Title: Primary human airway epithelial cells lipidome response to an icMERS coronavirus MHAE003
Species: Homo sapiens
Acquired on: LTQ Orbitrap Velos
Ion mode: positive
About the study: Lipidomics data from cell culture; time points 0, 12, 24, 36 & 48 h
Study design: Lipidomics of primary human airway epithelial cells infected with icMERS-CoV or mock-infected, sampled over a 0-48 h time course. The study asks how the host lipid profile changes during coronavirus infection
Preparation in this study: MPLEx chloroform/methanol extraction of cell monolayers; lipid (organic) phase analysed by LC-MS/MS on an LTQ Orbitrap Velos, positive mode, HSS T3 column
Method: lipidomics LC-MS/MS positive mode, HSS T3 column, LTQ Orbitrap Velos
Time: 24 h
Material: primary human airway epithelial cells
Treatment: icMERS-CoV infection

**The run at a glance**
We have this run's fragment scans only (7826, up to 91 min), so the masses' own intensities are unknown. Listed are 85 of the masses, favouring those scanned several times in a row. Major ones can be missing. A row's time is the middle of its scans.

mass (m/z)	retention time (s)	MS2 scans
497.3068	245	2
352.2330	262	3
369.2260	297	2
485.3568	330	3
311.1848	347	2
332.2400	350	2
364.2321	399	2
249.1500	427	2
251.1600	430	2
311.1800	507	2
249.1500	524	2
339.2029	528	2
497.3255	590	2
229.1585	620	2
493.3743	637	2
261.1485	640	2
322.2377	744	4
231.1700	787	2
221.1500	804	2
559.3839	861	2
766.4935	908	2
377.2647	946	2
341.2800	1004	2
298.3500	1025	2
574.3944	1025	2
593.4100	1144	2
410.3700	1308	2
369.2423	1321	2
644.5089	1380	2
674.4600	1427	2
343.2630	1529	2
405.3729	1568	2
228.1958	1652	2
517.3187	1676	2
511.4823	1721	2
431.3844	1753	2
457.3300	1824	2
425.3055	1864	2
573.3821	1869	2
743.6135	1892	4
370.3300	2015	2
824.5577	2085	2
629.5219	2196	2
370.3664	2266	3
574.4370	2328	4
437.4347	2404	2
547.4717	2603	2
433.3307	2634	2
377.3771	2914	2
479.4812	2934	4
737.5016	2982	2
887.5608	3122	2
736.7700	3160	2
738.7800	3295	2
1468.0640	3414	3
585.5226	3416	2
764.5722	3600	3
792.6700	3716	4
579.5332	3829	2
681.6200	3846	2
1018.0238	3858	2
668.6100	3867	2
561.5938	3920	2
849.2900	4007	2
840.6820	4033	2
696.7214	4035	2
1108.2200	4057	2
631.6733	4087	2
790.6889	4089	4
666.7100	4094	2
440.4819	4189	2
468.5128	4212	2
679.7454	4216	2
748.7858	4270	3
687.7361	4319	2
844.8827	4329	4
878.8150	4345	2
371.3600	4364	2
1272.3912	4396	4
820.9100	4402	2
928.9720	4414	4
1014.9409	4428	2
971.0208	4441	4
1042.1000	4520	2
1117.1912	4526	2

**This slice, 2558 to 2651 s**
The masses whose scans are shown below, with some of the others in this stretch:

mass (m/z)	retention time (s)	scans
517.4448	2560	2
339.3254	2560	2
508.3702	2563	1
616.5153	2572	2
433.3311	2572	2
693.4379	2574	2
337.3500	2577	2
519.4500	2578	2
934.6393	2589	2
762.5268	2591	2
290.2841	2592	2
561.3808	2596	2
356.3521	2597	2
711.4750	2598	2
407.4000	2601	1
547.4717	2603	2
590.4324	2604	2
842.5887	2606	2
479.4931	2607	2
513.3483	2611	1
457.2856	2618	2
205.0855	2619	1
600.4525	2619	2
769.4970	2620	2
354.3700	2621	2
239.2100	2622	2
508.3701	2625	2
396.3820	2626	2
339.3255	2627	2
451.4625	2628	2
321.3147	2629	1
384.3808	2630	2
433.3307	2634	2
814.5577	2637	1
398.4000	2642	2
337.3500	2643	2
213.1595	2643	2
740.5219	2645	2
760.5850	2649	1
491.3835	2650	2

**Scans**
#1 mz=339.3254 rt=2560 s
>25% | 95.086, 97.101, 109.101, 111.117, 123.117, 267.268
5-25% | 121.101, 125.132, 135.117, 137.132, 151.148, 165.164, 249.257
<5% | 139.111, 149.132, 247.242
C22H43O2+; most likely C22H42O2 as [M+H]+. No structure assigned. (p = 0.70).
Fragment ions: 95.086 C7H11+; 97.101 C7H13+; 109.101 C8H13+; 111.117 C8H15+; 121.101 C9H13+; 123.117 C9H15+; 125.132 C9H17+; 135.117 C10H15+; 137.132 C10H17+; 139.111 C9H15O+; 149.132 C11H17+; 151.148 C11H19+ (loss of C11H24O2); 165.164 C12H21+ (loss of C10H22O2); 249.257 C18H33+ (loss of C4H10O2); 267.268 C18H35O+ (loss of C4H8O)

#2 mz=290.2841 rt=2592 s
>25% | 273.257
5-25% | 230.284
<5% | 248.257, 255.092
Composition C20H36N+; not identified further. (p = 0.97).
Fragment ions: 273.257 C20H33+ (loss of NH3)

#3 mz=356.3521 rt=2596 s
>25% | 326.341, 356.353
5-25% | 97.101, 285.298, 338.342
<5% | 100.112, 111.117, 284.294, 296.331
C22H46NO2+; most likely C22H45NO2 as [M+H]+. No structure assigned. (p = 0.95).
Fragment ions: 97.101 C7H13+; 100.112 C6H14N+; 111.117 C8H15+; 284.294 C18H38NO+ (loss of C4H8O); 296.331 C20H42N+ (loss of C2H4O2); 326.341 C21H44NO+ (loss of CH2O); 338.342 C22H44NO+ (loss of H2O); 356.353 precursor

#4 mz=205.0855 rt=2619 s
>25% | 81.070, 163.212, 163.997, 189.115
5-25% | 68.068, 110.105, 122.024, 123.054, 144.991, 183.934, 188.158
Tentative composition C12H13O3+. This scan alone may not settle the call. Some main peaks are unassigned, so the spectrum may be mixed.

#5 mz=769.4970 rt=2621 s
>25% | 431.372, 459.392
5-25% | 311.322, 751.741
Tentative composition C40H75NaO10P+. Another ion of the same compound would help confirm this.

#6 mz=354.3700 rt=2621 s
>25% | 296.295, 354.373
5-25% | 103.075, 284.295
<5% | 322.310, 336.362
Tentative composition C23H48NO+. (p = 0.65).
Fragment ions: 284.295 C18H38NO+ (loss of C5H10); 296.295 C19H38NO+ (loss of C4H10); 336.362 C23H46N+ (loss of H2O); 354.373 precursor

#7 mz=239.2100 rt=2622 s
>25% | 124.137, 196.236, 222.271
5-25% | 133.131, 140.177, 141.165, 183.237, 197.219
Composition C14H27N2O+; not identified further. This scan alone may not settle the call. Some main peaks are unassigned, so the spectrum may be mixed.

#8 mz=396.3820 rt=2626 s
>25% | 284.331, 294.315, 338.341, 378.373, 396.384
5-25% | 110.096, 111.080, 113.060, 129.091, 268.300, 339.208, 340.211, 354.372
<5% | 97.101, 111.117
Formula only (level 4): C25H49NO2, [M+H]+.
Fragment ions: 97.101 C7H13+; 110.096 C7H12N+; 111.080 C7H11O+; 111.117 C8H15+; 113.060 C6H9O2+; 129.091 C7H13O2+; 268.300 C18H38N+ (loss of C7H12O2); 284.331 C19H42N+ (loss of C6H8O2); 294.315 C20H40N+ (loss of C5H10O2); 338.341 C22H44NO+ (loss of C3H6O); 354.372 C23H48NO+ (loss of C2H2O); 378.373 C25H48NO+ (loss of H2O); 396.384 precursor

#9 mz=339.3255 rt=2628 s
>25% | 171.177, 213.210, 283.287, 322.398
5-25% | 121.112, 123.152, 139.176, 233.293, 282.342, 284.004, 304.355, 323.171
Composition C22H43O2+; not identified further. This scan alone may not settle the call. Some main peaks are unassigned, so the spectrum may be mixed.

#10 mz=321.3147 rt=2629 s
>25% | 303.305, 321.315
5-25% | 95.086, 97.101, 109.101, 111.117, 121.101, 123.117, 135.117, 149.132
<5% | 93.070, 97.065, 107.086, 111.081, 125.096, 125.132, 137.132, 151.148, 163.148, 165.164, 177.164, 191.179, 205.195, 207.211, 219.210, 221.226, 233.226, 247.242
Composition C22H41O+; not identified further. (p = 1.00). Likely class: Fatty Acyls.
Fragment ions: 93.070 C7H9+; 95.086 C7H11+; 97.065 C6H9O+; 97.101 C7H13+; 107.086 C8H11+; 109.101 C8H13+; 111.081 C7H11O+; 111.117 C8H15+; 121.101 C9H13+; 123.117 C9H15+ (loss of C13H26O); 125.096 C8H13O+ (loss of C14H28); 125.132 C9H17+ (loss of C13H24O); 135.117 C10H15+ (loss of C12H26O); 137.132 C10H17+ (loss of C12H24O); 149.132 C11H17+ (loss of C11H24O); 151.148 C11H19+ (loss of C11H22O); 163.148 C12H19+ (loss of C10H22O); 165.164 C12H21+ (loss of C10H20O); 177.164 C13H21+ (loss of C9H20O); 191.179 C14H23+ (loss of C8H18O); 205.195 C15H25+ (loss of C7H16O); 207.211 C15H27+ (loss of C7H14O); 219.210 C16H27+ (loss of C6H14O); 221.226 C16H29+ (loss of C6H12O); 233.226 C17H29+ (loss of C5H12O); 247.242 C18H31+ (loss of C4H10O); 303.305 C22H39+ (loss of H2O); 321.315 precursor

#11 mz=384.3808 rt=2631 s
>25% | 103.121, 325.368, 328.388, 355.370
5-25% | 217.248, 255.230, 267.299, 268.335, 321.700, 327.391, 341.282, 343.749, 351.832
Tentative composition C24H50NO2+. This scan alone may not settle the call. Some main peaks are unassigned, so the spectrum may be mixed.

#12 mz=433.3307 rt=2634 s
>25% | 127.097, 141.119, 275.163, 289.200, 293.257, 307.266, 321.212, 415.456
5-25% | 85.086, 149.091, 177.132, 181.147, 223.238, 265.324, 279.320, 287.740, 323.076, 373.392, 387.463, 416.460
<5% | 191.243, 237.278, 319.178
Tentative composition C27H45O4+. This scan alone may not settle the call. Some main peaks are unassigned, so the spectrum may be mixed.

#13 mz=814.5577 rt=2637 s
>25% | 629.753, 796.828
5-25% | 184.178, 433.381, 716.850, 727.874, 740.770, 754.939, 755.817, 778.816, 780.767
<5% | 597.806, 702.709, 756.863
Tentative composition C44H81NO10P+. Some main peaks are unassigned, so the spectrum may be mixed.

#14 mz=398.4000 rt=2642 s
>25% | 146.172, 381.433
Tentative composition C25H52NO2+. This scan alone may not settle the call. Some main peaks are unassigned, so the spectrum may be mixed.

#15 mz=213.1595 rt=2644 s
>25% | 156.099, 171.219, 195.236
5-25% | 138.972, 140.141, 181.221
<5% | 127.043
Composition C11H21N2O2+; not identified further. This scan alone may not settle the call. Some main peaks are unassigned, so the spectrum may be mixed.

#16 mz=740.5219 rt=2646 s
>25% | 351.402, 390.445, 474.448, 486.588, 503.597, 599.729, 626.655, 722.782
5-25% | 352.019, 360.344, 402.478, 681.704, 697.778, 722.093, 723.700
Tentative composition C41H75NO8P+. Some main peaks are unassigned, so the spectrum may be mixed.

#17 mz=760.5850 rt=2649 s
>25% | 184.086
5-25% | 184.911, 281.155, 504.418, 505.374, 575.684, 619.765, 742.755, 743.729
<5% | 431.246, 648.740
Tentative composition C42H83NO8P+. (p = 0.89). Likely class: Glycerophospholipids.
Fragment ions: 281.155 C19H21O2+; 504.418 C28H59NO4P+

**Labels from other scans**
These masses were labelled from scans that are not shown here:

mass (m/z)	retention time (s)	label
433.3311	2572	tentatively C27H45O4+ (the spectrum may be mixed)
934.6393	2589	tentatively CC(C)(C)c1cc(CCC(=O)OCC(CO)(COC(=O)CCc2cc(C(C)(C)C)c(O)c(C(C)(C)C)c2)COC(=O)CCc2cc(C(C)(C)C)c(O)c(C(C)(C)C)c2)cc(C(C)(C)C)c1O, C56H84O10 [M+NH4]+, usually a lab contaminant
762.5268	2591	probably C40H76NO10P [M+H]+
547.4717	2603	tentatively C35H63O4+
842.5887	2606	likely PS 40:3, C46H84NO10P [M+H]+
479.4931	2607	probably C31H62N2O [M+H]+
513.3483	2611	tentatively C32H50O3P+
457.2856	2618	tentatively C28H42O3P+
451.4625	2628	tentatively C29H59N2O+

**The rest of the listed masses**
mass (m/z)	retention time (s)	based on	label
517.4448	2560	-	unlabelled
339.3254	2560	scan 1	probably C22H42O2 [M+H]+
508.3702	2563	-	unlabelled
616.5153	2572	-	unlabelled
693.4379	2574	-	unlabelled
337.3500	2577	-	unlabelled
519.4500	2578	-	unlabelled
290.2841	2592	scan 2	C20H36N+
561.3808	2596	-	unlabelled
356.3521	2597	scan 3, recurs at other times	probably C22H45NO2 [M+H]+ (perhaps background, or a peak's tail)
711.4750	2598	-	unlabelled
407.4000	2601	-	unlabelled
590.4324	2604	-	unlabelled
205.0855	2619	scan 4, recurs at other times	tentatively C12H13O3+ (the spectrum may be mixed) (perhaps background, or a peak's tail)
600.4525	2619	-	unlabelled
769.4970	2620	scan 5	tentatively C40H75NaO10P+
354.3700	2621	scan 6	tentatively C23H48NO+
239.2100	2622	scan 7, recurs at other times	probably C14H27N2O+ (the spectrum may be mixed) (perhaps background, or a peak's tail)
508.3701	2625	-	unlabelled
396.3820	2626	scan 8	probably C25H49NO2 [M+H]+
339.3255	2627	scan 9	probably C22H43O2+ (the spectrum may be mixed)
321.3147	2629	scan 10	C22H41O+
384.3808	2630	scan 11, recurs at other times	tentatively C24H50NO2+ (the spectrum may be mixed) (perhaps background, or a peak's tail)
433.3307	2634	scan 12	tentatively C27H45O4+ (the spectrum may be mixed)
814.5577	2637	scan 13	tentatively C44H81NO10P+ (the spectrum may be mixed)
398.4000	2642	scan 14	tentatively C25H52NO2+ (the spectrum may be mixed)
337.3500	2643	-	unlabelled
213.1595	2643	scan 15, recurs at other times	probably C11H21N2O2+ (the spectrum may be mixed) (perhaps background, or a peak's tail)
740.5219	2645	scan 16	tentatively C41H75NO8P+ (the spectrum may be mixed)
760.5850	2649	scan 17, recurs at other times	tentatively C42H83NO8P+ (perhaps background, or a peak's tail)
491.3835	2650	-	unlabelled